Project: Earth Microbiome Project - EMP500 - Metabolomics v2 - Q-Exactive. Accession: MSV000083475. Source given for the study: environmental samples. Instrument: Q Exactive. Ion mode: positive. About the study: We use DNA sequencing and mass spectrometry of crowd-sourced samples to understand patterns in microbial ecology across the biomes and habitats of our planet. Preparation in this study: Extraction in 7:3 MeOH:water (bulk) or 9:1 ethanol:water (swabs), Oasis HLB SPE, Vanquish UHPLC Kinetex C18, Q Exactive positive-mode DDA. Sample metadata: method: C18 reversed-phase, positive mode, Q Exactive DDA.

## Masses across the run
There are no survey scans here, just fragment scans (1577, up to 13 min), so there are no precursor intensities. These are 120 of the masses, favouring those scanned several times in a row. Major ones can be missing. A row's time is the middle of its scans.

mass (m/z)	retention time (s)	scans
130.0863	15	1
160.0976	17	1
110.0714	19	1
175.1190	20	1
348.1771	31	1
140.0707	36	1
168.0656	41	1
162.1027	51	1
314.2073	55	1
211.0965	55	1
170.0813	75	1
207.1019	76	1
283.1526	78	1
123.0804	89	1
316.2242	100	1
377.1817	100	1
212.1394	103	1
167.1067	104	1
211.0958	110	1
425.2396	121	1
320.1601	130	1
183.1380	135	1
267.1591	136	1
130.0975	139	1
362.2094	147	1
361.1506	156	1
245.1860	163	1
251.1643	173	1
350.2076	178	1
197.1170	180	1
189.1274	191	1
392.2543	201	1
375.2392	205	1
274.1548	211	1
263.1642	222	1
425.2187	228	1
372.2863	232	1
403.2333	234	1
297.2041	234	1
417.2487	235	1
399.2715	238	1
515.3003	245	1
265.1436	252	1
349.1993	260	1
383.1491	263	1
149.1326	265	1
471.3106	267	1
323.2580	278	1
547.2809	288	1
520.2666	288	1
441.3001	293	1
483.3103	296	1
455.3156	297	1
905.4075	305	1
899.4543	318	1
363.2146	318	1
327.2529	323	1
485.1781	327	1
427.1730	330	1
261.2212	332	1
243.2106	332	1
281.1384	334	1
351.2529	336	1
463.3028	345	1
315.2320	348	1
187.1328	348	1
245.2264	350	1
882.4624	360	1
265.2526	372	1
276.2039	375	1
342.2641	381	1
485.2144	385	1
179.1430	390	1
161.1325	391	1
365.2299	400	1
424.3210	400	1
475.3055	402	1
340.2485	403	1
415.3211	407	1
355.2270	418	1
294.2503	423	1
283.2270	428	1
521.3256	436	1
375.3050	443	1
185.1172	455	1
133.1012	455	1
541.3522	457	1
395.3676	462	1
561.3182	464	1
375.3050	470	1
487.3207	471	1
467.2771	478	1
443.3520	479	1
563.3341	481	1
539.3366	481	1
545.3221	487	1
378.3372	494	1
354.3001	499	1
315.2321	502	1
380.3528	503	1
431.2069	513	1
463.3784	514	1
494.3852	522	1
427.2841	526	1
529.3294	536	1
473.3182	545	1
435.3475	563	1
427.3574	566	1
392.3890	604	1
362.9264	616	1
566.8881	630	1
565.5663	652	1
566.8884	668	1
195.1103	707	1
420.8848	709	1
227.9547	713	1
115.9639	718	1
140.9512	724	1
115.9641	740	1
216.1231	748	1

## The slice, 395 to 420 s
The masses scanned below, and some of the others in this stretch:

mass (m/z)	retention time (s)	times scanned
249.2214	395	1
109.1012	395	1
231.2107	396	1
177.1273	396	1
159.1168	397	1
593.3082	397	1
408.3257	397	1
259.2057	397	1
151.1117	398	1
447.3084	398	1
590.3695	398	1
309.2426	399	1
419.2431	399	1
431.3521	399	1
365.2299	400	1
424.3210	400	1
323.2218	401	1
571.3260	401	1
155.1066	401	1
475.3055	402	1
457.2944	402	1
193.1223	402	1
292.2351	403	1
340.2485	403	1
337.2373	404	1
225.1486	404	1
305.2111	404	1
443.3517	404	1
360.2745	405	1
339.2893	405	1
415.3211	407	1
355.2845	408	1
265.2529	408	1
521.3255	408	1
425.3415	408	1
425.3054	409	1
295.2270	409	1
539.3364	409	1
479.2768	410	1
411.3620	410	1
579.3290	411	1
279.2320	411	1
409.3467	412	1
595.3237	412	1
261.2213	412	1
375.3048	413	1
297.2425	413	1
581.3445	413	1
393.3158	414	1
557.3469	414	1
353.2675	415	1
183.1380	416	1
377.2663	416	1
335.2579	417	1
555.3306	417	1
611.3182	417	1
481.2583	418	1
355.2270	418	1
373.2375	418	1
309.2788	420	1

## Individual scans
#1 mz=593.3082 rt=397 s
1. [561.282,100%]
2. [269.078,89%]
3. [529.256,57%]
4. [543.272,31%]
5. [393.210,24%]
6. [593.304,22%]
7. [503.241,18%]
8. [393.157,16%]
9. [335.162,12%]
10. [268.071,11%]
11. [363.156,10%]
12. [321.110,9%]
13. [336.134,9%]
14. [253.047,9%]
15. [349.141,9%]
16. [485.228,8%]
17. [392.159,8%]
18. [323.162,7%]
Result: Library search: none. Formula: undetermined. Neutral losses: CH4O to 561.282.

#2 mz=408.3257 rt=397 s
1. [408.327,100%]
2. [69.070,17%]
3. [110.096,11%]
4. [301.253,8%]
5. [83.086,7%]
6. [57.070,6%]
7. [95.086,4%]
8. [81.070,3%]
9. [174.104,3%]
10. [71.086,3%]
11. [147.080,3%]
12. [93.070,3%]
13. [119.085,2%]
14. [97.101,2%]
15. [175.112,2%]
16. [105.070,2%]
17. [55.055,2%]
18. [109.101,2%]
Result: Tentative composition C28H42NO+.
Peaks:
m/z 408.327 C28H42NO+ precursor
m/z 301.253 C21H33O+
m/z 175.112 C12H15O+
m/z 174.104 C12H14O+•
m/z 147.080 C10H11O+
m/z 119.085 C9H11+
m/z 110.096 C7H12N+
m/z 109.101 C8H13+
m/z 105.070 C8H9+
m/z 97.101 C7H13+
m/z 95.086 C7H11+
m/z 93.070 C7H9+
m/z 83.086 C6H11+
m/z 81.070 C6H9+
m/z 71.086 C5H11+
m/z 69.070 C5H9+
m/z 57.070 C4H9+
m/z 55.055 C4H7+

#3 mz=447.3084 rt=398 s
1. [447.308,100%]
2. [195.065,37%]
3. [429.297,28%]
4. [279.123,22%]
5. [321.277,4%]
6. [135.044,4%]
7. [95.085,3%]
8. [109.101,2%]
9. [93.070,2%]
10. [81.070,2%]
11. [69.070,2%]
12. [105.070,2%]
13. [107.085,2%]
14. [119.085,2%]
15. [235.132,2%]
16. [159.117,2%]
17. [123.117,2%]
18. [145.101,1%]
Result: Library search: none. Formula: undetermined. Neutral losses: H2O to 429.297. Small ions: 109.101 C8H13+, 95.085 C7H11+, 93.070 C7H9+, 81.070 C6H9+, 69.070 C5H9+.

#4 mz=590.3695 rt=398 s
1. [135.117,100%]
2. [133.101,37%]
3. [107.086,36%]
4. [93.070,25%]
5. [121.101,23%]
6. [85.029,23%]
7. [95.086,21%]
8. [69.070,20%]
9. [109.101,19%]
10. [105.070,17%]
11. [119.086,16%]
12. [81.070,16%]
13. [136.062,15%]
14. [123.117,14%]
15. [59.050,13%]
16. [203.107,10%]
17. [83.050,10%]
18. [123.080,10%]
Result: Ion C33H52NO8+, likely [M+NH4]+ of C33H48O8; structure open.
Peaks:
m/z 203.107 C13H15O2+
m/z 123.117 C9H15+
m/z 123.080 C8H11O+
m/z 119.086 C9H11+
m/z 109.101 C8H13+
m/z 107.086 C8H11+
m/z 105.070 C8H9+
m/z 95.086 C7H11+
m/z 93.070 C7H9+
m/z 85.029 C4H5O2+
m/z 83.050 C5H7O+
m/z 81.070 C6H9+
m/z 69.070 C5H9+
m/z 59.050 C3H7O+

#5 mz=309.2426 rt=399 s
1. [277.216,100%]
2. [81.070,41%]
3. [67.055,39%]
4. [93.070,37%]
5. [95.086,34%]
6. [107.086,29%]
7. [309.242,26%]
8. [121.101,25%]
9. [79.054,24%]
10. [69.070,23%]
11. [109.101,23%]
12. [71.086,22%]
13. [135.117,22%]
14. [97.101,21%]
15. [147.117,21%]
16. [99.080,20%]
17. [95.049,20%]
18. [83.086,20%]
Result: Tentatively the lipid FA 18:3;O methyl ester (C19H32O3, [M+H]+).
Peaks:
m/z 309.242 C19H33O3+ precursor
m/z 277.216 C18H29O2+ (CH4O lost)
m/z 147.117 C11H15+
m/z 109.101 C8H13+
m/z 107.086 C8H11+
m/z 99.080 C6H11O+
m/z 97.101 C7H13+
m/z 95.086 C7H11+
m/z 95.049 C6H7O+
m/z 93.070 C7H9+
m/z 83.086 C6H11+
m/z 81.070 C6H9+
m/z 79.054 C6H7+
m/z 71.086 C5H11+
m/z 69.070 C5H9+
m/z 67.055 C5H7+

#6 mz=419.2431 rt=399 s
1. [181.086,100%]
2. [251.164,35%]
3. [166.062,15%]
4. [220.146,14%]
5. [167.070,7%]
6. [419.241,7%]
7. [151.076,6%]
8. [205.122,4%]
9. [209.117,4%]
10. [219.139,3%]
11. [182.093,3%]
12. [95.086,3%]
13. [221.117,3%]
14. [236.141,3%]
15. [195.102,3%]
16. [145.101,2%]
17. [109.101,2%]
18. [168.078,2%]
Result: [M+H]+ of C24H34O6; a weak lead is COc1cc(CC(C)C(C)Cc2cc(OC)c(OC)c(OC)c2)cc(OC)c1OC or something close to it.
Peaks:
m/z 419.241 C24H35O6+ precursor
m/z 251.164 C15H23O3+
m/z 220.146 C14H20O2+•
m/z 209.117 C12H17O3+
m/z 205.122 C13H17O2+
m/z 181.086 C10H13O3+
m/z 167.070 C9H11O3+
m/z 166.062 C9H10O3+•
m/z 151.076 C9H11O2+
Structure candidates for C24H34O6 [M+H]+, most likely first:
COc1cc(CC(C)C(C)Cc2cc(OC)c(OC)c(OC)c2)cc(OC)c1OC 0.41
other 0.59

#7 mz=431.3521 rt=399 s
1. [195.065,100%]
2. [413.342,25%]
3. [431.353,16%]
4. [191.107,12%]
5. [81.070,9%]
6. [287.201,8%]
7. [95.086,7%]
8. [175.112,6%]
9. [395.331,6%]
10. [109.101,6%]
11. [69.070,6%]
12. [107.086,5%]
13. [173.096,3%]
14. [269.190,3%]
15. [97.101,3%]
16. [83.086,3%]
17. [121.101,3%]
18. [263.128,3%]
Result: Composition C28H47O3+; not identified further. Much of the strong signal is not assigned to this ion.

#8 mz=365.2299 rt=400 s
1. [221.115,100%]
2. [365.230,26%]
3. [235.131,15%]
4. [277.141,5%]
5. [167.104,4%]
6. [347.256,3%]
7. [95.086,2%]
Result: Tentative composition C19H34NaO5+. This ion alone may not settle the call.
Peaks:
m/z 365.230 C19H34NaO5+ precursor
m/z 277.141 C14H22NaO4+ (C5H12O lost)
m/z 235.131 C12H20NaO3+
m/z 221.115 C11H18NaO3+

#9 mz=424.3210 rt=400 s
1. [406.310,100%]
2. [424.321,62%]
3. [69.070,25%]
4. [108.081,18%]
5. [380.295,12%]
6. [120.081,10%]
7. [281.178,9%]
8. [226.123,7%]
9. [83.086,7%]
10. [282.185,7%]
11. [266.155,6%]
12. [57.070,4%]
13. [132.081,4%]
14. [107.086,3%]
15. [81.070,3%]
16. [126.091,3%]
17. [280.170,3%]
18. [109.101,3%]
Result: Composition C28H42NO2+; not identified further.
Peaks:
m/z 424.321 C28H42NO2+ precursor
m/z 406.310 C28H40NO+ (H2O lost)
m/z 380.295 C26H38NO+ (C2H4O lost)
m/z 282.185 C19H24NO+
m/z 266.155 C18H20NO+
m/z 226.123 C15H16NO+
m/z 120.081 C8H10N+
m/z 108.081 C7H10N+
m/z 83.086 C6H11+
m/z 69.070 C5H9+

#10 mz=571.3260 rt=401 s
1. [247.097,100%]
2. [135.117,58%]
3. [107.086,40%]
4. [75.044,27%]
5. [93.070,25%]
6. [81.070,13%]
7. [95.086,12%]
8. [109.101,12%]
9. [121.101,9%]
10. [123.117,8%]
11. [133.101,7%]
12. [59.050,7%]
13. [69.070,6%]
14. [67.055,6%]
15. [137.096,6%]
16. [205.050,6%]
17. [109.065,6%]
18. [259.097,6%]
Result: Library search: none. Tentative formulas, best first: C33H47O8+ 0.74. If C33H47O8+: peaks explained: 259.097 C15H15O4+, 247.097 C14H15O4+, 205.050 C11H9O4+, 137.096 C9H13O+, 123.117 C9H15+, 109.101 C8H13+, 109.065 C7H9O+, 107.086 C8H11+, 95.086 C7H11+, 93.070 C7H9+, 81.070 C6H9+, 75.044 C3H7O2+, 69.070 C5H9+, 67.055 C5H7+, 59.050 C3H7O+.

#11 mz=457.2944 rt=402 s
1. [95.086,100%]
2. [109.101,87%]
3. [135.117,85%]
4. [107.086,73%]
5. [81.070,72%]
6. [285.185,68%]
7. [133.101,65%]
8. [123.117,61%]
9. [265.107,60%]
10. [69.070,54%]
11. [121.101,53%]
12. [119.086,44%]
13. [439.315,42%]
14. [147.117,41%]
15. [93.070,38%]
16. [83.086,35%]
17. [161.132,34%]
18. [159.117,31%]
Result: Tentative composition C28H41O5+.
Peaks:
m/z 285.185 C19H25O2+
m/z 265.107 C14H17O5+
m/z 161.132 C12H17+
m/z 159.117 C12H15+
m/z 147.117 C11H15+
m/z 123.117 C9H15+
m/z 119.086 C9H11+
m/z 109.101 C8H13+
m/z 107.086 C8H11+
m/z 95.086 C7H11+
m/z 93.070 C7H9+
m/z 83.086 C6H11+
m/z 81.070 C6H9+
m/z 69.070 C5H9+

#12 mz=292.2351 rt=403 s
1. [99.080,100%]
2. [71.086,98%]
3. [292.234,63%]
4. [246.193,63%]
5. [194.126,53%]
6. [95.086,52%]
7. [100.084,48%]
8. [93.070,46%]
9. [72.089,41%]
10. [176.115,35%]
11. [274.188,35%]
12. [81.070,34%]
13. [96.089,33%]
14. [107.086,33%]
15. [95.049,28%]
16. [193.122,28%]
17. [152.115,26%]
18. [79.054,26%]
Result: Composition C19H31O2+; not identified further. The selected precursor is its M+1 isotope peak.

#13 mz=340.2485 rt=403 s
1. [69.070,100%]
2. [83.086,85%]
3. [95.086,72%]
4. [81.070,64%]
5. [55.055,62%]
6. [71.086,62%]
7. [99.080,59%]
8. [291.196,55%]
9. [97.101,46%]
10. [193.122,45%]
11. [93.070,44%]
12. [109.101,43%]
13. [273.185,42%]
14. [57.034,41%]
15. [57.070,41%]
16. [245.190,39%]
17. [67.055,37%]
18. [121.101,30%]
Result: Composition C19H34NO4+; not identified further.
Peaks:
m/z 291.196 C18H27O3+
m/z 273.185 C18H25O2+
m/z 245.190 C17H25O+
m/z 193.122 C12H17O2+
m/z 109.101 C8H13+
m/z 99.080 C6H11O+
m/z 97.101 C7H13+
m/z 95.086 C7H11+
m/z 93.070 C7H9+
m/z 83.086 C6H11+
m/z 81.070 C6H9+
m/z 71.086 C5H11+
m/z 69.070 C5H9+
m/z 67.055 C5H7+
m/z 57.070 C4H9+
m/z 57.034 C3H5O+
m/z 55.055 C4H7+

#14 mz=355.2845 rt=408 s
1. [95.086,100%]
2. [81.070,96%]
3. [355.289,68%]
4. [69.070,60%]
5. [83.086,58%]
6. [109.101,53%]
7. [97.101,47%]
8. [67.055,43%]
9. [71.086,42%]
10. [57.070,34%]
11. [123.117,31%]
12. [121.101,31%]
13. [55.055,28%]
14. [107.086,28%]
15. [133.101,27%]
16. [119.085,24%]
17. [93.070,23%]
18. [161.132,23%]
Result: [M+H]+ of C21H38O4. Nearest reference: MG 18:2; the fit is partial.
Peaks:
m/z 161.132 C12H17+
m/z 123.117 C9H15+
m/z 119.085 C9H11+
m/z 109.101 C8H13+
m/z 107.086 C8H11+
m/z 97.101 C7H13+
m/z 95.086 C7H11+
m/z 93.070 C7H9+
m/z 83.086 C6H11+
m/z 81.070 C6H9+

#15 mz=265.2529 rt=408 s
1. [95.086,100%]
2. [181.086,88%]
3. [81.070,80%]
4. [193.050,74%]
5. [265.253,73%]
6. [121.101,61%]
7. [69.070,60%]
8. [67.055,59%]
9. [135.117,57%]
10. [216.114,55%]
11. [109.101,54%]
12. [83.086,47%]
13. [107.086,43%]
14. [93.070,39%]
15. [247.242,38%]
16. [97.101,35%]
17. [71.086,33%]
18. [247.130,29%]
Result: Ion C18H33O+, likely [M+H-H2O]+ of C18H34O2; structure open.
Peaks:
m/z 265.253 C18H33O+ precursor
m/z 247.242 C18H31+ (H2O lost)
m/z 109.101 C8H13+
m/z 107.086 C8H11+
m/z 97.101 C7H13+
m/z 95.086 C7H11+
m/z 93.070 C7H9+
m/z 83.086 C6H11+
m/z 81.070 C6H9+
m/z 71.086 C5H11+
m/z 69.070 C5H9+
m/z 67.055 C5H7+

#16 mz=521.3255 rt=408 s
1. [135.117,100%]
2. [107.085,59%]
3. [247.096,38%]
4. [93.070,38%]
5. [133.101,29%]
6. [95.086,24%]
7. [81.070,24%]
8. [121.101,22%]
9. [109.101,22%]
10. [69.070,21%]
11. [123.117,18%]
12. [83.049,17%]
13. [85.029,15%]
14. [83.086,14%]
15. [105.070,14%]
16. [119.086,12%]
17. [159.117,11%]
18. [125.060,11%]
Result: Tentative composition C31H46NaO5+. This ion alone may not settle the call.
Peaks:
m/z 247.096 C14H15O4+
m/z 159.117 C12H15+
m/z 125.060 C7H9O2+
m/z 123.117 C9H15+
m/z 119.086 C9H11+
m/z 109.101 C8H13+
m/z 107.085 C8H11+
m/z 105.070 C8H9+
m/z 95.086 C7H11+
m/z 93.070 C7H9+
m/z 85.029 C4H5O2+
m/z 83.086 C6H11+
m/z 83.049 C5H7O+
m/z 81.070 C6H9+
m/z 69.070 C5H9+

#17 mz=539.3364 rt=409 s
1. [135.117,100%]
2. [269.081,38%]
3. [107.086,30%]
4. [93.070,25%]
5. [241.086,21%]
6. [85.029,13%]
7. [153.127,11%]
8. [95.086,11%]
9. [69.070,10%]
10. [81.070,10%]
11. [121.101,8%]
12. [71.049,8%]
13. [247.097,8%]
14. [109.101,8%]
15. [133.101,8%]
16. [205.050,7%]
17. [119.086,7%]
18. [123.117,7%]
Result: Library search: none. Tentative formulas, best first: C33H47O6+ 0.75. If C33H47O6+: fragments: 269.081 C16H13O4+, 247.097 C14H15O4+, 241.086 C15H13O3+, 205.050 C11H9O4+, 153.127 C10H17O+, 123.117 C9H15+, 119.086 C9H11+, 109.101 C8H13+, 107.086 C8H11+, 95.086 C7H11+, 93.070 C7H9+, 85.029 C4H5O2+, 81.070 C6H9+, 71.049 C4H7O+, 69.070 C5H9+.

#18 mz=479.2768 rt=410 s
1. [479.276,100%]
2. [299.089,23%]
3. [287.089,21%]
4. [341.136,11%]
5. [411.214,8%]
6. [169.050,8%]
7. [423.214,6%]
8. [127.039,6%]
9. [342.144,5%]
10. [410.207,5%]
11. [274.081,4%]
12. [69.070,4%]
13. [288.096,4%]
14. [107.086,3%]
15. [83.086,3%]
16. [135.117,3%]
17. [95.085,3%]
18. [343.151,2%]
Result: Composition C28H40NaO5+; not identified further. This ion alone may not settle the call.
Peaks:
m/z 479.276 C28H40NaO5+ precursor
m/z 423.214 C24H32NaO5+ (C4H8 lost)
m/z 411.214 C23H32NaO5+ (C5H8 lost)
m/z 410.207 C23H31NaO5+•
m/z 343.151 C18H24NaO5+
m/z 342.144 C18H23NaO5+•
m/z 341.136 C18H22NaO5+
m/z 299.089 C15H16NaO5+
m/z 288.096 C14H17NaO5+•
m/z 287.089 C14H16NaO5+
m/z 274.081 C13H15NaO5+•
m/z 169.050 C8H9O4+
m/z 127.039 C6H7O3+
m/z 107.086 C8H11+
m/z 95.085 C7H11+
m/z 83.086 C6H11+
m/z 69.070 C5H9+

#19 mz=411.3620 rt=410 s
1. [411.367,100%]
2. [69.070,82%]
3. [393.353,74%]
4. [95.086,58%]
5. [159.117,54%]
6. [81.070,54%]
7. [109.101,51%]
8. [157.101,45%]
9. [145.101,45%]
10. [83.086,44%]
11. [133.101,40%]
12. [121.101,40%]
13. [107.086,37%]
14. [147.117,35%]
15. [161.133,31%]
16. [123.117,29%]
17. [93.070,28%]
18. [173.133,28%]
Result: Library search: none. Formula: undetermined. Small ions: 173.133 C13H17+, 161.133 C12H17+, 159.117 C12H15+, 157.101 C12H13+, 147.117 C11H15+, 145.101 C11H13+, 123.117 C9H15+, 109.101 C8H13+, 107.086 C8H11+, 95.086 C7H11+, 93.070 C7H9+, 83.086 C6H11+, 81.070 C6H9+, 69.070 C5H9+.

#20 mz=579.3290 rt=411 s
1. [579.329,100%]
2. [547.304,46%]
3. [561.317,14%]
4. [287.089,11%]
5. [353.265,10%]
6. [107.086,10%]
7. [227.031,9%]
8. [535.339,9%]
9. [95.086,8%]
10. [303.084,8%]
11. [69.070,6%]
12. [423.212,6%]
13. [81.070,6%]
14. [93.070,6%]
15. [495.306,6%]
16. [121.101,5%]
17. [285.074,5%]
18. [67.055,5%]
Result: Ion C33H48NaO7+, likely [M+Na]+ of C33H48O7; structure open.
Peaks:
m/z 579.329 C33H48NaO7+ precursor
m/z 547.304 C32H44NaO6+ (CH4O lost)
m/z 535.339 C32H48NaO5+ (CO2 lost)
m/z 303.084 C14H16NaO6+
m/z 287.089 C14H16NaO5+
m/z 285.074 C14H14NaO5+
m/z 227.031 C11H8NaO4+
m/z 107.086 C8H11+
m/z 95.086 C7H11+
m/z 93.070 C7H9+
m/z 81.070 C6H9+
m/z 69.070 C5H9+
m/z 67.055 C5H7+

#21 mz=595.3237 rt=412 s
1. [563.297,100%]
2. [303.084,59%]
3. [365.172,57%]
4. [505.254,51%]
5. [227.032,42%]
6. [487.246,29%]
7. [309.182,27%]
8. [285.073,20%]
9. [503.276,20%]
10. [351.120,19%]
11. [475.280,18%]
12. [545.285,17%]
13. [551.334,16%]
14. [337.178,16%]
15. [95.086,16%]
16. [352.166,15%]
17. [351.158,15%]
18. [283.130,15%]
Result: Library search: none. Formula: undetermined. Neutral losses: CH4O to 563.297, CO2 to 551.334. Small ions: 95.086 C7H11+.

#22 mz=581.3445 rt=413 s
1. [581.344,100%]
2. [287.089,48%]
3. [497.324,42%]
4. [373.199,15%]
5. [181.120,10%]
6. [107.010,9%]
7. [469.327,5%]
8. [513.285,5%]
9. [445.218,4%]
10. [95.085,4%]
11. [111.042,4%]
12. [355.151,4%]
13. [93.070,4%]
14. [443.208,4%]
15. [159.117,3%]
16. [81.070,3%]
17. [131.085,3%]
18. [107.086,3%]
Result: Tentative composition C33H50NaO7+.
Peaks:
m/z 581.344 C33H50NaO7+ precursor
m/z 497.324 C29H46NaO5+ (C4H4O2 lost)
m/z 373.199 C20H30NaO5+
m/z 355.151 C19H24NaO5+
m/z 287.089 C14H16NaO5+
m/z 181.120 C9H18NaO2+
m/z 159.117 C12H15+
m/z 131.085 C10H11+
m/z 111.042 C4H8NaO2+
m/z 107.086 C8H11+
m/z 107.010 C4H4NaO2+
m/z 95.085 C7H11+
m/z 93.070 C7H9+
m/z 81.070 C6H9+

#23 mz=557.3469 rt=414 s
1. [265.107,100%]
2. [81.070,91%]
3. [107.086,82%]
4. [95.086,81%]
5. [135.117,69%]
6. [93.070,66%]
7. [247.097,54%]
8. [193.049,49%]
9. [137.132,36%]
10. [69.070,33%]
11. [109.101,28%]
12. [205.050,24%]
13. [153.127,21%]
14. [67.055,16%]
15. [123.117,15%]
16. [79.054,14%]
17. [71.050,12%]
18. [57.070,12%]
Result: Appears at about the same time as scan 20, and the two masses fit one molecule, C33H48O7, as [M+Na]+ there and [M+H]+ here. That would make the ion C33H49O7+.
Peaks:
m/z 265.107 C14H17O5+
m/z 247.097 C14H15O4+
m/z 205.050 C11H9O4+
m/z 193.049 C10H9O4+
m/z 153.127 C10H17O+
m/z 137.132 C10H17+
m/z 123.117 C9H15+
m/z 109.101 C8H13+
m/z 107.086 C8H11+
m/z 95.086 C7H11+
m/z 93.070 C7H9+
m/z 81.070 C6H9+
m/z 79.054 C6H7+
m/z 71.050 C4H7O+
m/z 69.070 C5H9+
m/z 67.055 C5H7+
m/z 57.070 C4H9+

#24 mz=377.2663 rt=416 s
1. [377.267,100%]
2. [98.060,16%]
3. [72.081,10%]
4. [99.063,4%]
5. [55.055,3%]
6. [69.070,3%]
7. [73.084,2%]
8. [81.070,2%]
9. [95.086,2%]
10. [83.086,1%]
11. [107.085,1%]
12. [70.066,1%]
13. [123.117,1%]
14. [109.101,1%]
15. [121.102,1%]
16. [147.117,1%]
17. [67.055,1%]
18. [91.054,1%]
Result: Tentative composition C21H38NaO4+. This ion alone may not settle the call.

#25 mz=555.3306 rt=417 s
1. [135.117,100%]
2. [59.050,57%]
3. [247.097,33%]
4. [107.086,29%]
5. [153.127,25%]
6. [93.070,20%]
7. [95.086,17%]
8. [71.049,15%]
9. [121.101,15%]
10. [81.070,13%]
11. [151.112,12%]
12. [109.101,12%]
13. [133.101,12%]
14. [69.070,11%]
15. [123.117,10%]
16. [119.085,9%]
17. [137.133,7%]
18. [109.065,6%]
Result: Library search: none. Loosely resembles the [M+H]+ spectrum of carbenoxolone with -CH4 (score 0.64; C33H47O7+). Tentative formulas, best first: C33H47O7+ 0.26. Small ions: 153.127 C10H17O+, 151.112 C10H15O+, 137.133 C10H17+, 123.117 C9H15+, 119.085 C9H11+, 109.101 C8H13+, 109.065 C7H9O+, 107.086 C8H11+, 95.086 C7H11+, 93.070 C7H9+, 81.070 C6H9+, 71.049 C4H7O+, 69.070 C5H9+, 59.050 C3H7O+.

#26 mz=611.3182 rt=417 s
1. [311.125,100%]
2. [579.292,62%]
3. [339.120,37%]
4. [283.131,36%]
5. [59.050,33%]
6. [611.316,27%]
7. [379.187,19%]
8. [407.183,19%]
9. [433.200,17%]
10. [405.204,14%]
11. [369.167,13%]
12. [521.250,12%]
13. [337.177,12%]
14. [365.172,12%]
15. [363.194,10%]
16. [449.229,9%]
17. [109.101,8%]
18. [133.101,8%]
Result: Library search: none. Formula: undetermined. Neutral losses: CH4O to 579.292. Small ions: 109.101 C8H13+, 59.050 C3H7O+.

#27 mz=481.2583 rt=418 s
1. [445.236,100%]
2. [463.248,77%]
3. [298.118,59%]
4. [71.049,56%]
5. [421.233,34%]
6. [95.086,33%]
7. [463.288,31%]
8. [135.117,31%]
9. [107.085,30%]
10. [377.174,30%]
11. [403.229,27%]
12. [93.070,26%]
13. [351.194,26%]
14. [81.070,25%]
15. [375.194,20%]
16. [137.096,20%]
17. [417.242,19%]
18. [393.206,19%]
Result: Tentative composition C29H37O6+.
Peaks:
m/z 463.248 C29H35O5+ (H2O lost)
m/z 417.242 C28H33O3+ (CH2O2 + H2O lost)
m/z 393.206 C25H29O4+ (C4H8O2 lost)
m/z 377.174 C24H25O4+
m/z 375.194 C25H27O3+
m/z 137.096 C9H13O+
m/z 107.085 C8H11+
m/z 95.086 C7H11+
m/z 93.070 C7H9+
m/z 81.070 C6H9+
m/z 71.049 C4H7O+

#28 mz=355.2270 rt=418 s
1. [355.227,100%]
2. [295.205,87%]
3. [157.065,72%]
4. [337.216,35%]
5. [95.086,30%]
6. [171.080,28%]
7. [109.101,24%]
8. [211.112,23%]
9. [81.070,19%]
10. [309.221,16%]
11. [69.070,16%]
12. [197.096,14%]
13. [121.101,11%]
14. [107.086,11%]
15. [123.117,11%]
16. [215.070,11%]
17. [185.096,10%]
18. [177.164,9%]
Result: Composition C23H31O3+; not identified further.
Peaks:
m/z 355.227 C23H31O3+ precursor
m/z 337.216 C23H29O2+ (H2O lost)
m/z 309.221 C22H29O+ (CH2O2 lost)
m/z 295.205 C21H27O+ (C2H4O2 lost)
m/z 215.070 C13H11O3+
m/z 211.112 C15H15O+
m/z 197.096 C14H13O+
m/z 185.096 C13H13O+
m/z 177.164 C13H21+
m/z 171.080 C12H11O+
m/z 157.065 C11H9O+
m/z 123.117 C9H15+
m/z 109.101 C8H13+
m/z 107.086 C8H11+
m/z 95.086 C7H11+
m/z 81.070 C6H9+
m/z 69.070 C5H9+

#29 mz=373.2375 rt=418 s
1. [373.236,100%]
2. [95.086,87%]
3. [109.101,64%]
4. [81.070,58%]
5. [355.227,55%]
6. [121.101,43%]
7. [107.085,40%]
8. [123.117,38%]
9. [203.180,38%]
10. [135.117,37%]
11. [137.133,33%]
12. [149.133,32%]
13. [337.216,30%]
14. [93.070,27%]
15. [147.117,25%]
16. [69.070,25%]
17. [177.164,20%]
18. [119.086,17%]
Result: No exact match. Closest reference: Resibufogenin, CC12CCC(O)CC1CCC1C2CCC2(C)C(c3ccc(=O)oc3)CC3OC312 ([M+H]+ 385.2373), shifted by -12.0000 (-C). Likely C23H32O4, observed as [M+H]+. The formula is firmer than the structure.
Peaks:
m/z 373.236 C23H33O4+ precursor
m/z 355.227 C23H31O3+ (H2O lost)
m/z 337.216 C23H29O2+ (2 H2O lost)
m/z 149.133 C11H17+
m/z 147.117 C11H15+
m/z 137.133 C10H17+
m/z 123.117 C9H15+
m/z 119.086 C9H11+
m/z 109.101 C8H13+
m/z 107.085 C8H11+
m/z 95.086 C7H11+
m/z 93.070 C7H9+
m/z 81.070 C6H9+
m/z 69.070 C5H9+

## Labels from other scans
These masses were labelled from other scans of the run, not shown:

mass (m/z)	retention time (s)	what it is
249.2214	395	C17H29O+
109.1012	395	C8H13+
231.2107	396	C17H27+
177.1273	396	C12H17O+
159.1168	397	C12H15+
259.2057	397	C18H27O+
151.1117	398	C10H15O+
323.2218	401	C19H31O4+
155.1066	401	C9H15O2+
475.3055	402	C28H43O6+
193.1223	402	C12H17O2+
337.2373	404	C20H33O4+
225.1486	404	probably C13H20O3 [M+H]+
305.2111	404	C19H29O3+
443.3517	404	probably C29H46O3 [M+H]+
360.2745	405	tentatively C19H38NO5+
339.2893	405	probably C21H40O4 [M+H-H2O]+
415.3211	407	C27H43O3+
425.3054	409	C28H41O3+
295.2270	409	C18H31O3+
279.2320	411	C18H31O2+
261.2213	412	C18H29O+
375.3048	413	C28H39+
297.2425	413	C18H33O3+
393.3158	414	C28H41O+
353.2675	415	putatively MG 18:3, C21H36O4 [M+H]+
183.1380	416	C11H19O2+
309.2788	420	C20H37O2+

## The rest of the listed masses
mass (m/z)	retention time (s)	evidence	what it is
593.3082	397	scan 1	unknown
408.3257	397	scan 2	tentatively C28H42NO+
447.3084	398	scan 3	unknown
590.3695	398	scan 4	probably C33H48O8 [M+NH4]+
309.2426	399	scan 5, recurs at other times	tentatively FA 18:3;O methyl ester, C19H32O3 [M+H]+ (perhaps background, or a peak's tail)
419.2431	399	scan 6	tentatively COc1cc(CC(C)C(C)Cc2cc(OC)c(OC)c(OC)c2)cc(OC)c1OC or an isomer, C24H34O6 [M+H]+
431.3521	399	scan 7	probably C28H47O3+ (the spectrum may be mixed)
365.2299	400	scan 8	tentatively C19H34NaO5+
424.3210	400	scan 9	C28H42NO2+
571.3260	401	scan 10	unknown
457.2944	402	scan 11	tentatively C28H41O5+
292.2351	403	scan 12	perhaps an isotope peak of C19H31O2+
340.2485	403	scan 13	C19H34NO4+
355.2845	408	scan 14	tentatively MG 18:2 or an isomer, C21H38O4 [M+H]+
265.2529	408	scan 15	probably C18H34O2 [M+H-H2O]+
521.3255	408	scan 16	tentatively C31H46NaO5+
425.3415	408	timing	probably [M+H-H2O]+ of the molecule that gives 443.3517 (C29H46O3)
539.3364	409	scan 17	unknown
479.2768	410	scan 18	probably C28H40NaO5+
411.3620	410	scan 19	unknown
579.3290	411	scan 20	probably C33H48O7 [M+Na]+
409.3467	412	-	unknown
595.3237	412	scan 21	unknown
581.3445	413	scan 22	tentatively C33H50NaO7+
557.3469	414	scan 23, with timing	probably [M+H]+ of the molecule that gives 579.3290 (C33H48O7)
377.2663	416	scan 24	tentatively C21H38NaO4+
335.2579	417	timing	probably [M+H-H2O]+ of the molecule that gives 353.2675 (putatively MG 18:3)
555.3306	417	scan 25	unknown
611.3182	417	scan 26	unknown
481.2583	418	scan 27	tentatively C29H37O6+
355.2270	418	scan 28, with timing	probably [M+H-H2O]+ of the molecule that gives 373.2375 (C23H32O4)
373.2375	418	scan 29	probably C23H32O4 [M+H]+

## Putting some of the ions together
- At 404 s, 2 masses probably come from one molecule, C29H46O3: 443.3517 [M+H]+ and 425.3415 [M+H-H2O]+.
- At 411 s, 2 masses probably come from one molecule, C33H48O7: 579.3290 [M+Na]+ and 557.3469 [M+H]+.
- At 415 s, 2 masses probably come from one molecule, putatively MG 18:3 (C21H36O4): 353.2675 [M+H]+ and 335.2579 [M+H-H2O]+.
- At 418 s, 2 masses probably come from one molecule, C23H32O4: 373.2375 [M+H]+ and 355.2270 [M+H-H2O]+.